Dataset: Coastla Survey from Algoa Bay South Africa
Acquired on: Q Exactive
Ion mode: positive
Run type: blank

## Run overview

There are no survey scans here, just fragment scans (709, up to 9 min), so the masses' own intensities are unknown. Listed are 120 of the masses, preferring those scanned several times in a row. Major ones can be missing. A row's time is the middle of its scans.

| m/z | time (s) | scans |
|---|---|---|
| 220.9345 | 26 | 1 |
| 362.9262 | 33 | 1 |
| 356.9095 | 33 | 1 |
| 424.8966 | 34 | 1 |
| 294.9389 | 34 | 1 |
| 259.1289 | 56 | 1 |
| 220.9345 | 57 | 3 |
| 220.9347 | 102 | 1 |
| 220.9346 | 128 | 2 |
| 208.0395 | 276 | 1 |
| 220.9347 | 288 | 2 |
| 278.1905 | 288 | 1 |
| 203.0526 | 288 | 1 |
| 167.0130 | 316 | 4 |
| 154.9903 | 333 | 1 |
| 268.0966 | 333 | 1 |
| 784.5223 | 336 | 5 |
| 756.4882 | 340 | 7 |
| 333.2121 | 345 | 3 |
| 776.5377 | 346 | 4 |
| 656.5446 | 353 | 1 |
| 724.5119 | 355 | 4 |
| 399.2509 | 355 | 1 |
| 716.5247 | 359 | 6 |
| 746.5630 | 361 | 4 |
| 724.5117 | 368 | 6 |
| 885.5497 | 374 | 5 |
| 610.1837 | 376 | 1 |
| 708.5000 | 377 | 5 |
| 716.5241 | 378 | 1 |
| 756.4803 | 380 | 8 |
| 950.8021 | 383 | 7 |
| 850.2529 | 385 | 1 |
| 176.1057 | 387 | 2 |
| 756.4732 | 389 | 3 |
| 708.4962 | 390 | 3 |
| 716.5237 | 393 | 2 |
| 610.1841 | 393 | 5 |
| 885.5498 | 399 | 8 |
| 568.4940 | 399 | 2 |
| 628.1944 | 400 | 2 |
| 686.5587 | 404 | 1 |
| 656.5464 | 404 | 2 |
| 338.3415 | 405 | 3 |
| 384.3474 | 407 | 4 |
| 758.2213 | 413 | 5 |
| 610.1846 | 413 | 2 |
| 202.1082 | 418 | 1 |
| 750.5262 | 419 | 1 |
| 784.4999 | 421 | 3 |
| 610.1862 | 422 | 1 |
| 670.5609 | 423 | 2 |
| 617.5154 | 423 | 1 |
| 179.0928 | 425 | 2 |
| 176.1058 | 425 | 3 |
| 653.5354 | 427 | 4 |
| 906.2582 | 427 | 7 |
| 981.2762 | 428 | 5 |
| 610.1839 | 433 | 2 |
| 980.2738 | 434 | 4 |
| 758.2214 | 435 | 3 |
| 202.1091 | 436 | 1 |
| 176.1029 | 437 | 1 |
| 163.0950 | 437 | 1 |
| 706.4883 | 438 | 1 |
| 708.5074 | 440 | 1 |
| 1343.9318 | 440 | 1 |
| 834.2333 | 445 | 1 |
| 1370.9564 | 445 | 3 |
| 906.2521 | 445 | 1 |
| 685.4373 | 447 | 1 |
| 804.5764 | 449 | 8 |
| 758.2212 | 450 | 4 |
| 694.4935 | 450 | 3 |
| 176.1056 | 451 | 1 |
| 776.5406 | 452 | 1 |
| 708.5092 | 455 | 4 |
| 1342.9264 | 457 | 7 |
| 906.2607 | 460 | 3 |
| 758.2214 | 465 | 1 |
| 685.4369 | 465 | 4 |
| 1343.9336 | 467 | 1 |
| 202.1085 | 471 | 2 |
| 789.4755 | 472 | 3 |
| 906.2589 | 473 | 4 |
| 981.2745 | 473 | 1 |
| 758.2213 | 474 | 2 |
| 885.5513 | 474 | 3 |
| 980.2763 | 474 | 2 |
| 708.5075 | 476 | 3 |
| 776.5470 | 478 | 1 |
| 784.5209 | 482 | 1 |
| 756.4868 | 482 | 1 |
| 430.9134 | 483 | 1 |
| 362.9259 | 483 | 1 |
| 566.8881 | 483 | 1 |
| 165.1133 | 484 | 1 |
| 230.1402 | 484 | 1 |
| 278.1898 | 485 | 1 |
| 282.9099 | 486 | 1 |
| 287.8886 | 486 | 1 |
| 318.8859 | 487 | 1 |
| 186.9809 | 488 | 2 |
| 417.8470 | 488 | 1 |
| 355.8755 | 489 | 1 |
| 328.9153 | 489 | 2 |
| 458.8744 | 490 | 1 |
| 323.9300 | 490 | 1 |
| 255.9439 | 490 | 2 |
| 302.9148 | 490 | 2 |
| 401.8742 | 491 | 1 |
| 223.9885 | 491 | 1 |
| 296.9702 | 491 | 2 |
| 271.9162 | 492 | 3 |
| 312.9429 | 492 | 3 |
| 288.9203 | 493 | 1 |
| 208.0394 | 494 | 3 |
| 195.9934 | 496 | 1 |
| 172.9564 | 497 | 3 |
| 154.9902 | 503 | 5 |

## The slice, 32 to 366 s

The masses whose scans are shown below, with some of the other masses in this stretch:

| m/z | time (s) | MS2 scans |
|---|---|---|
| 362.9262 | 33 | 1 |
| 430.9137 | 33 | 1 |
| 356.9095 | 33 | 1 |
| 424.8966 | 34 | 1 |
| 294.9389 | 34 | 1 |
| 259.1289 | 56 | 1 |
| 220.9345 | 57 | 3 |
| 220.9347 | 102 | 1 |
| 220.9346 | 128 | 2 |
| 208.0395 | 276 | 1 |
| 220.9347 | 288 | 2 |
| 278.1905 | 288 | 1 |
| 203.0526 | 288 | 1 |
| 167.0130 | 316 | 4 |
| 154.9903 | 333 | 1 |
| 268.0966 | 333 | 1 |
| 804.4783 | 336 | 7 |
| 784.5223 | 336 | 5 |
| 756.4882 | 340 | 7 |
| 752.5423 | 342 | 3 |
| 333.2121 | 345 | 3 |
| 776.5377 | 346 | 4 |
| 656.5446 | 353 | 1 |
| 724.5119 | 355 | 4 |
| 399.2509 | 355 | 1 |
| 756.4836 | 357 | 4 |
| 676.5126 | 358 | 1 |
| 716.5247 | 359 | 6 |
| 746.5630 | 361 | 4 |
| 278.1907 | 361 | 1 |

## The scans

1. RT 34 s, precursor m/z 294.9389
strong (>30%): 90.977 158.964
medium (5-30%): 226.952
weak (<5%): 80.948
Likely salt cluster ion.

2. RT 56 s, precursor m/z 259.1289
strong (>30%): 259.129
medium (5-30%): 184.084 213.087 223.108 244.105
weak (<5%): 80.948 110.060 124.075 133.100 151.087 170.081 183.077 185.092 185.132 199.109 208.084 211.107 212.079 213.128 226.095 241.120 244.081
Ion C11H19N2O5+, likely [M+H]+ of C11H18N2O5; structure open.
Structure candidates for C11H18N2O5 [M+H]+, most likely first: aplysiapalythine C, CN=C1CC(O)(CO)CC(NCC(=O)O)=C1OC (29%) | COC1=C(NC=C(O)CO)CC(O)(CO)CC1=N (in silico) (6%) | none of these (65%)
Peaks: m/z 259.129 precursor | m/z 244.105 C10H16N2O5+• | m/z 241.120 C11H17N2O4+ loss of H2O | m/z 223.108 C11H15N2O3+ loss of 2 H2O | m/z 213.087 C9H13N2O4+ loss of C2H6O | m/z 212.079 C9H12N2O4+• | m/z 211.107 C10H15N2O3+ loss of CH4O2 | m/z 199.109 C9H15N2O3+ loss of C2H4O2 | m/z 185.092 C8H13N2O3+ loss of C3H6O2 | m/z 184.084 C8H12N2O3+• | m/z 183.077 C8H11N2O3+ loss of C3H8O2 | m/z 170.081 C8H12NO3+ loss of C3H7NO2 | m/z 151.087 C8H11N2O+ | m/z 110.060 C6H8NO+

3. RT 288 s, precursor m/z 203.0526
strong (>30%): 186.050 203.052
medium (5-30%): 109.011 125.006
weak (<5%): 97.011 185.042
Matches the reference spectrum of Diphenylsulfoxide. Formula C12H10OS, ion [M+H]+, structure O=S(c1ccccc1)c1ccccc1.
Peaks: m/z 203.052 precursor | m/z 186.050 C12H10S+• | m/z 185.042 C12H9S+ loss of H2O | m/z 125.006 C6H5OS+ loss of C6H6 | m/z 109.011 C6H5S+ loss of C6H6O | m/z 97.011 C5H5S+

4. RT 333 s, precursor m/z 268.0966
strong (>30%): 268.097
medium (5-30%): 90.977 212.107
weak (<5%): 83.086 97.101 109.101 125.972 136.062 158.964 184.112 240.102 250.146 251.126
Composition C16H14NO3+; not identified further.
Peaks: m/z 268.097 precursor | m/z 240.102 C15H14NO2+ loss of CO | m/z 212.107 C14H14NO+ loss of C2O2 | m/z 184.112 C13H14N+ loss of C3O3

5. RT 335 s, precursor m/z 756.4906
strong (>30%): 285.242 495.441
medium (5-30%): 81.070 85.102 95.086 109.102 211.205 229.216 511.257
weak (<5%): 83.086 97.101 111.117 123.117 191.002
sulfoquinovosyldiacylglycerol; SQDG 14:0_14:0; C37H70O12S; [M+NH4]+. The spectrum gives chain length, not branching or attachment site.
Peaks: m/z 511.257 C23H43O10S+ | m/z 495.441 C31H59O4+ | m/z 285.242 C17H33O3+ | m/z 229.216 C14H29O2+ | m/z 211.205 C14H27O+ | m/z 111.117 C8H15+ | m/z 109.102 C8H13+ | m/z 97.101 C7H13+ | m/z 95.086 C7H11+ | m/z 85.102 C6H13+ | m/z 81.070 C6H9+

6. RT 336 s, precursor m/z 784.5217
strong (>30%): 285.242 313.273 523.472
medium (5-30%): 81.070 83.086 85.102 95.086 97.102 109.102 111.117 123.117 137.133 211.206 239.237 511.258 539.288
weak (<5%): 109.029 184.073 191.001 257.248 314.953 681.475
sulfoquinovosyldiacylglycerol; SQDG 14:0_16:0; C39H74O12S; [M+NH4]+. Branching and the place of the chain on the backbone are not determined.
Peaks: m/z 539.288 C25H47O10S+ | m/z 523.472 C33H63O4+ | m/z 511.258 C23H43O10S+ | m/z 313.273 C19H37O3+ | m/z 285.242 C17H33O3+ | m/z 239.237 C16H31O+ | m/z 211.206 C14H27O+ | m/z 137.133 C10H17+ | m/z 123.117 C9H15+ | m/z 111.117 C8H15+ | m/z 109.102 C8H13+ | m/z 109.029 C6H5O2+ | m/z 97.102 C7H13+ | m/z 95.086 C7H11+ | m/z 85.102 C6H13+ | m/z 83.086 C6H11+ | m/z 81.070 C6H9+

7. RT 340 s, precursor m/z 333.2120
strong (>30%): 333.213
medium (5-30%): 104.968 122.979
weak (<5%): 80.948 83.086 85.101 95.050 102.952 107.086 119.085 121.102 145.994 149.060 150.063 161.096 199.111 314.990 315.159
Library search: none. Formula: undetermined. By mass alone: 121.102 C9H13+, 119.085 C9H11+, 107.086 C8H11+, 95.050 C6H7O+, 85.101 C6H13+, 83.086 C6H11+.

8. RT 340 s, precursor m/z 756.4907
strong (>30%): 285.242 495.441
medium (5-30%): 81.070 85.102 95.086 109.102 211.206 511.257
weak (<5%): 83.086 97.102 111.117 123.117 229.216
sulfoquinovosyldiacylglycerol; SQDG 14:0_14:0; C37H70O12S; [M+NH4]+. The spectrum gives chain length, not branching or attachment site.
Peaks: m/z 511.257 C23H43O10S+ | m/z 495.441 C31H59O4+ | m/z 285.242 C17H33O3+ | m/z 229.216 C14H29O2+ | m/z 211.206 C14H27O+ | m/z 123.117 C9H15+ | m/z 111.117 C8H15+ | m/z 109.102 C8H13+ | m/z 97.102 C7H13+ | m/z 95.086 C7H11+ | m/z 85.102 C6H13+ | m/z 81.070 C6H9+

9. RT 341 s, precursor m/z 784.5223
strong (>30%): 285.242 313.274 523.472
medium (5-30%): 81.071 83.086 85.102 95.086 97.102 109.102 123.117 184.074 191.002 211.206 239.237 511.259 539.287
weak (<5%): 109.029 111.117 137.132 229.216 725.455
SQDG 14:0_16:0, C39H74O12S, [M+NH4]+; sulfoquinovosyldiacylglycerol by its class-specific fragments. Branching and the place of the chain on the backbone are not determined.
Peaks: m/z 539.287 C25H47O10S+ | m/z 523.472 C33H63O4+ | m/z 511.259 C23H43O10S+ | m/z 313.274 C19H37O3+ | m/z 285.242 C17H33O3+ | m/z 239.237 C16H31O+ | m/z 229.216 C14H29O2+ | m/z 211.206 C14H27O+ | m/z 191.002 C6H7O5S+ | m/z 137.132 C10H17+ | m/z 123.117 C9H15+ | m/z 109.102 C8H13+ | m/z 109.029 C6H5O2+ | m/z 97.102 C7H13+ | m/z 95.086 C7H11+ | m/z 85.102 C6H13+ | m/z 83.086 C6H11+ | m/z 81.071 C6H9+

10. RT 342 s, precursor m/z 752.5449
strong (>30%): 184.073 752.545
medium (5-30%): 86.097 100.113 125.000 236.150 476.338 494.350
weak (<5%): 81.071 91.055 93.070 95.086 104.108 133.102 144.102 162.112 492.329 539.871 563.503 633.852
Level 3: DGTS 36:8 | C46H73NO7 | [M+H]+. Sum composition; the individual chains are not resolved.
Peaks: m/z 752.545 precursor | m/z 563.503 C36H67O4+ | m/z 494.350 C28H48NO6+ | m/z 476.338 C28H46NO5+ | m/z 236.150 C10H22NO5+ | m/z 144.102 C7H14NO2+ | m/z 100.113 C6H14N+ | m/z 91.055 C7H7+

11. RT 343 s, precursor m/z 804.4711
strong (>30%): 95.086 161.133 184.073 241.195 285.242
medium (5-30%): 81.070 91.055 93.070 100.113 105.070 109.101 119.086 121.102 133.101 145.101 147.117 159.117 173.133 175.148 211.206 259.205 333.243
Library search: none. Formula: undetermined. By mass alone: 173.133 C13H17+, 161.133 C12H17+, 159.117 C12H15+, 147.117 C11H15+, 145.101 C11H13+, 133.101 C10H13+, 121.102 C9H13+, 119.086 C9H11+, 109.101 C8H13+, 105.070 C8H9+, 100.113 C6H14N+, 95.086 C7H11+, 93.070 C7H9+, 91.055 C7H7+, 81.070 C6H9+. Possible markers: 91.055 (benzyl or tropylium).

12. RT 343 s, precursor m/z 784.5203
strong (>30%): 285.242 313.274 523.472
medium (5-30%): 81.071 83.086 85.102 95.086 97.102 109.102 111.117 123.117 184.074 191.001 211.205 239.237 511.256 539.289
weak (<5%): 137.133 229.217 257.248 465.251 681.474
SQDG 14:0_16:0, C39H74O12S, [M+NH4]+; sulfoquinovosyldiacylglycerol by its class-specific fragments. Branching and the place of the chain on the backbone are not determined.
Peaks: m/z 539.289 C25H47O10S+ | m/z 523.472 C33H63O4+ | m/z 511.256 C23H43O10S+ | m/z 465.251 C22H41O8S+ | m/z 313.274 C19H37O3+ | m/z 285.242 C17H33O3+ | m/z 239.237 C16H31O+ | m/z 229.217 C14H29O2+ | m/z 211.205 C14H27O+ | m/z 191.001 C6H7O5S+ | m/z 137.133 C10H17+ | m/z 123.117 C9H15+ | m/z 111.117 C8H15+ | m/z 109.102 C8H13+ | m/z 97.102 C7H13+ | m/z 95.086 C7H11+ | m/z 85.102 C6H13+ | m/z 83.086 C6H11+ | m/z 81.071 C6H9+

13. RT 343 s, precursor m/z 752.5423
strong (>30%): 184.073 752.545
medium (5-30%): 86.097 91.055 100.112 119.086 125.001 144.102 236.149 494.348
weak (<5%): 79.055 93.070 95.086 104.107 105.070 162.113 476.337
[M+H]+ of DGTS 36:8, C46H73NO7 (rule-based lipid annotation). Only the total of carbons and double bonds is known.
Peaks: m/z 752.545 precursor | m/z 494.348 C28H48NO6+ | m/z 236.149 C10H22NO5+ | m/z 162.113 C7H16NO3+ | m/z 144.102 C7H14NO2+ | m/z 119.086 C9H11+ | m/z 100.112 C6H14N+ | m/z 93.070 C7H9+ | m/z 91.055 C7H7+ | m/z 79.055 C6H7+

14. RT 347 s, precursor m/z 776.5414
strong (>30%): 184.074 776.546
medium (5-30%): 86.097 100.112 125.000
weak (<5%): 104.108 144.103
Ion formula probably C41H79NO10P+.
Peaks: m/z 776.546 precursor | m/z 184.074 C5H15NO4P+ | m/z 125.000 C2H6O4P+ | m/z 104.108 C5H14NO+ | m/z 100.112 C6H14N+ | m/z 86.097 C5H12N+

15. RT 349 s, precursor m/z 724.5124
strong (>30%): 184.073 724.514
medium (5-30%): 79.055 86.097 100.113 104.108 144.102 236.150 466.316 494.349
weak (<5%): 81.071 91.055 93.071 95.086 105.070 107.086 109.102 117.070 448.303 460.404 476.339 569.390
Level 3: DGTS 34:8 | C44H69NO7 | [M+H]+. Only the total of carbons and double bonds is known.
Peaks: m/z 724.514 precursor | m/z 494.349 C28H48NO6+ | m/z 476.339 C28H46NO5+ | m/z 466.316 C26H44NO6+ | m/z 460.404 C26H54NO5+ | m/z 236.150 C10H22NO5+ | m/z 144.102 C7H14NO2+ | m/z 117.070 C9H9+ | m/z 109.102 C8H13+ | m/z 107.086 C8H11+ | m/z 105.070 C8H9+ | m/z 100.113 C6H14N+ | m/z 95.086 C7H11+ | m/z 93.071 C7H9+ | m/z 91.055 C7H7+ | m/z 81.071 C6H9+ | m/z 79.055 C6H7+

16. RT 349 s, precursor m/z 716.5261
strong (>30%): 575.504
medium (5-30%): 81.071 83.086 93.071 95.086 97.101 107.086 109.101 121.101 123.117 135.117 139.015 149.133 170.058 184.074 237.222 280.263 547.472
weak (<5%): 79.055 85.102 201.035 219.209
Composition C39H75NO8P+; not identified further.
Peaks: m/z 575.504 C37H67O4+ | m/z 547.472 C35H63O4+ | m/z 280.263 C18H34NO+ | m/z 237.222 C16H29O+ | m/z 184.074 C5H15NO4P+ | m/z 170.058 C4H13NO4P+ | m/z 149.133 C11H17+ | m/z 139.015 C3H8O4P+ | m/z 135.117 C10H15+ | m/z 123.117 C9H15+ | m/z 121.101 C9H13+ | m/z 109.101 C8H13+ | m/z 107.086 C8H11+ | m/z 97.101 C7H13+ | m/z 95.086 C7H11+ | m/z 93.071 C7H9+ | m/z 85.102 C6H13+ | m/z 83.086 C6H11+ | m/z 81.071 C6H9+ | m/z 79.055 C6H7+

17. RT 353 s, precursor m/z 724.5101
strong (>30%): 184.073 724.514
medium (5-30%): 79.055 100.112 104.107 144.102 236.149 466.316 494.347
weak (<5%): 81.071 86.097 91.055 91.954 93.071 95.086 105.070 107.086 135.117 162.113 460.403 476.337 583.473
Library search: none. Formula: undetermined. By mass alone: 135.117 C10H15+, 107.086 C8H11+, 105.070 C8H9+, 104.107 C5H14NO+, 100.112 C6H14N+, 95.086 C7H11+, 93.071 C7H9+, 91.055 C7H7+, 86.097 C5H12N+, 81.071 C6H9+, 79.055 C6H7+. Possible markers: 104.107 (choline).

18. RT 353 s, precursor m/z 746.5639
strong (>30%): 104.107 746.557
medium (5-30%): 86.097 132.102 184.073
Ion C44H76NO8+, likely [M+H]+ of C44H75NO8; structure open.
Peaks: m/z 746.557 precursor | m/z 132.102 C6H14NO2+ | m/z 104.107 C5H14NO+ | m/z 86.097 C5H12N+

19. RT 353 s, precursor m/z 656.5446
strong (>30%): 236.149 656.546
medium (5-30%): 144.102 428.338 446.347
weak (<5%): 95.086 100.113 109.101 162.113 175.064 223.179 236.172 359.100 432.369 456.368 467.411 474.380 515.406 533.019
Lipid: DGTS 28:0 (C38H73NO7, [M+H]+).
Peaks: m/z 656.546 precursor | m/z 474.380 C26H52NO6+ | m/z 467.411 C29H55O4+ | m/z 456.368 C26H50NO5+ | m/z 446.347 C24H48NO6+ | m/z 432.369 C24H50NO5+ | m/z 428.338 C24H46NO5+ | m/z 236.149 C10H22NO5+ | m/z 162.113 C7H16NO3+ | m/z 144.102 C7H14NO2+ | m/z 109.101 C8H13+ | m/z 100.113 C6H14N+ | m/z 95.086 C7H11+

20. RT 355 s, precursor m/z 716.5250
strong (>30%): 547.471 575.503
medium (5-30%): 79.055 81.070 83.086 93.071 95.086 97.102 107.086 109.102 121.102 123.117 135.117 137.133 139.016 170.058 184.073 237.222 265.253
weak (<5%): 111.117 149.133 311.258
Composition C39H75NO8P+; not identified further. Likely class: Glycerophospholipids.
Peaks: m/z 575.503 C37H67O4+ | m/z 547.471 C35H63O4+ | m/z 311.258 C19H35O3+ | m/z 265.253 C18H33O+ | m/z 237.222 C16H29O+ | m/z 184.073 C5H15NO4P+ | m/z 170.058 C4H13NO4P+ | m/z 149.133 C11H17+ | m/z 139.016 C3H8O4P+ | m/z 137.133 C10H17+ | m/z 135.117 C10H15+ | m/z 123.117 C9H15+ | m/z 121.102 C9H13+ | m/z 109.102 C8H13+ | m/z 107.086 C8H11+ | m/z 97.102 C7H13+ | m/z 95.086 C7H11+ | m/z 93.071 C7H9+ | m/z 83.086 C6H11+ | m/z 81.070 C6H9+ | m/z 79.055 C6H7+

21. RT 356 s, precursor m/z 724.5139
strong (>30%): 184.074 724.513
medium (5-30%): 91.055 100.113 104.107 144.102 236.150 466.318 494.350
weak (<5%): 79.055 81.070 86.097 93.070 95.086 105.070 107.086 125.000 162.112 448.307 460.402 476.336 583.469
Level 3: DGTS 34:8 | C44H69NO7 | [M+H]+.
Peaks: m/z 724.513 precursor | m/z 494.350 C28H48NO6+ | m/z 476.336 C28H46NO5+ | m/z 466.318 C26H44NO6+ | m/z 460.402 C26H54NO5+ | m/z 448.307 C26H42NO5+ | m/z 236.150 C10H22NO5+ | m/z 162.112 C7H16NO3+ | m/z 144.102 C7H14NO2+ | m/z 107.086 C8H11+ | m/z 105.070 C8H9+ | m/z 100.113 C6H14N+ | m/z 95.086 C7H11+ | m/z 93.070 C7H9+ | m/z 91.055 C7H7+ | m/z 81.070 C6H9+ | m/z 79.055 C6H7+

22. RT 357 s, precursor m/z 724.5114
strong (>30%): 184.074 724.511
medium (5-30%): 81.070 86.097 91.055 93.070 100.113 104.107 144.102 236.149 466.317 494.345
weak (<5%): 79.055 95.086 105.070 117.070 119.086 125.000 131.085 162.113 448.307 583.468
Level 3: DGTS 34:8 | C44H69NO7 | [M+H]+. Only the total of carbons and double bonds is known.
Peaks: m/z 724.511 precursor | m/z 466.317 C26H44NO6+ | m/z 448.307 C26H42NO5+ | m/z 236.149 C10H22NO5+ | m/z 162.113 C7H16NO3+ | m/z 144.102 C7H14NO2+ | m/z 131.085 C10H11+ | m/z 119.086 C9H11+ | m/z 117.070 C9H9+ | m/z 105.070 C8H9+ | m/z 100.113 C6H14N+ | m/z 95.086 C7H11+ | m/z 93.070 C7H9+ | m/z 91.055 C7H7+ | m/z 81.070 C6H9+ | m/z 79.055 C6H7+

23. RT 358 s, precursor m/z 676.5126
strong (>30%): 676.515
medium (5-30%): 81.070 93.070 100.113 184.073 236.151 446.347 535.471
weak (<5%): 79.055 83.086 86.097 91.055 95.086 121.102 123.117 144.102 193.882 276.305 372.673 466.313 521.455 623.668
Lipid: DGTS 30:4 (C40H69NO7, [M+H]+). Sum composition; the individual chains are not resolved.
Peaks: m/z 676.515 precursor | m/z 535.471 C34H63O4+ | m/z 446.347 C24H48NO6+ | m/z 236.151 C10H22NO5+ | m/z 144.102 C7H14NO2+ | m/z 123.117 C9H15+ | m/z 121.102 C9H13+ | m/z 100.113 C6H14N+ | m/z 95.086 C7H11+ | m/z 93.070 C7H9+ | m/z 91.055 C7H7+ | m/z 83.086 C6H11+ | m/z 81.070 C6H9+ | m/z 79.055 C6H7+

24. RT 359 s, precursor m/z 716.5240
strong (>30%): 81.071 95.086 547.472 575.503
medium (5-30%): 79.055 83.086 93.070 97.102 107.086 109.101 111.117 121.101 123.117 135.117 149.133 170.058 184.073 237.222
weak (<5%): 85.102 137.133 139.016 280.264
Ion formula probably C39H75NO8P+.
Peaks: m/z 575.503 C37H67O4+ | m/z 547.472 C35H63O4+ | m/z 280.264 C18H34NO+ | m/z 237.222 C16H29O+ | m/z 184.073 C5H15NO4P+ | m/z 170.058 C4H13NO4P+ | m/z 149.133 C11H17+ | m/z 139.016 C3H8O4P+ | m/z 137.133 C10H17+ | m/z 135.117 C10H15+ | m/z 123.117 C9H15+ | m/z 121.101 C9H13+ | m/z 111.117 C8H15+ | m/z 109.101 C8H13+ | m/z 107.086 C8H11+ | m/z 97.102 C7H13+ | m/z 95.086 C7H11+ | m/z 93.070 C7H9+ | m/z 83.086 C6H11+ | m/z 81.071 C6H9+ | m/z 79.055 C6H7+

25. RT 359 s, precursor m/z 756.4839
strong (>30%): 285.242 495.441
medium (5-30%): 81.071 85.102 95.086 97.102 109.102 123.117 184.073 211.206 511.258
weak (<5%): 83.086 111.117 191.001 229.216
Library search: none. Ranked ion formulas (unconfirmed): C40H71NO10P+ 0.21. By mass alone: 123.117 C9H15+, 109.102 C8H13+, 97.102 C7H13+, 95.086 C7H11+, 85.102 C6H13+, 81.071 C6H9+.

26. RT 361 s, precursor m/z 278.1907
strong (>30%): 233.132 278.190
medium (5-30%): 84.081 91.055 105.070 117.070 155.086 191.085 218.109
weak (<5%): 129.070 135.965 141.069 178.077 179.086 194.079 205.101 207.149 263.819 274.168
Composition C20H24N+; not identified further.
Peaks: m/z 278.190 precursor | m/z 233.132 C18H17+ loss of C2H7N | m/z 218.109 C17H14+• | m/z 205.101 C16H13+ loss of C4H11N | m/z 191.085 C15H11+ loss of C5H13N | m/z 179.086 C14H11+ loss of C6H13N | m/z 155.086 C12H11+ | m/z 129.070 C10H9+ | m/z 117.070 C9H9+ | m/z 105.070 C8H9+ | m/z 91.055 C7H7+ | m/z 84.081 C5H10N+

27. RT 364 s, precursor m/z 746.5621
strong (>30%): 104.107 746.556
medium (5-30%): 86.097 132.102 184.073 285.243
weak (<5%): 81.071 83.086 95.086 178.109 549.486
Ion C44H76NO8+, likely [M+H]+ of C44H75NO8; structure open.
Peaks: m/z 746.556 precursor | m/z 549.486 C35H65O4+ | m/z 285.243 C17H33O3+ | m/z 178.109 C7H16NO4+ | m/z 132.102 C6H14NO2+ | m/z 104.107 C5H14NO+ | m/z 86.097 C5H12N+

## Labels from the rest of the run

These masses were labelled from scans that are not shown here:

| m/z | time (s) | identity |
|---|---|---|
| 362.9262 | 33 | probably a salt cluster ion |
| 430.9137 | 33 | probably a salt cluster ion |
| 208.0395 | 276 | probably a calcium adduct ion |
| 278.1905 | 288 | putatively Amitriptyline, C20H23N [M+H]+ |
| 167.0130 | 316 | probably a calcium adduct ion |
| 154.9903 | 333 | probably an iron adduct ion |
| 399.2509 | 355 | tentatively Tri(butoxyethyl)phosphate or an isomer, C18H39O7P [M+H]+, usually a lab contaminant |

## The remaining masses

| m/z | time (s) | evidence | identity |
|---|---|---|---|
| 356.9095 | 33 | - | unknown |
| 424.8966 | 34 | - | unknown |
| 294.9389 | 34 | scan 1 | probably a salt cluster ion |
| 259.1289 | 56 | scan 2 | probably C11H18N2O5 [M+H]+ |
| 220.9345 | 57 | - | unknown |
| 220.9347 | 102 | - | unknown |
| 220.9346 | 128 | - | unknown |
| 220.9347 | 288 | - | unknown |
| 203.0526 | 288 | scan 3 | putatively Diphenylsulfoxide, C12H10OS [M+H]+, usually a lab contaminant |
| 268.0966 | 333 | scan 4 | C16H14NO3+ |
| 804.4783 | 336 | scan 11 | unknown |
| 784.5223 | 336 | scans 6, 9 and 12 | SQDG 14:0_16:0, C39H74O12S [M+NH4]+ |
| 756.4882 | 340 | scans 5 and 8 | SQDG 14:0_14:0, C37H70O12S [M+NH4]+ |
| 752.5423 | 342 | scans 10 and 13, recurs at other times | DGTS 36:8, C46H73NO7 [M+H]+ (perhaps background, or a peak's tail) |
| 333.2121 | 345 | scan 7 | unknown |
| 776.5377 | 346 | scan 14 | tentatively C41H79NO10P+ |
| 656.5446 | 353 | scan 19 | DGTS 28:0, C38H73NO7 [M+H]+ |
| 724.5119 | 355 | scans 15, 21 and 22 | DGTS 34:8, C44H69NO7 [M+H]+ |
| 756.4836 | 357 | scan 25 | unknown |
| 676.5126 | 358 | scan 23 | DGTS 30:4, C40H69NO7 [M+H]+ |
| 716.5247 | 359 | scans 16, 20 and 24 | C39H75NO8P+ |
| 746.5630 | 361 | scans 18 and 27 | probably C44H75NO8 [M+H]+ |
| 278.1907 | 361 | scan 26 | C20H24N+ |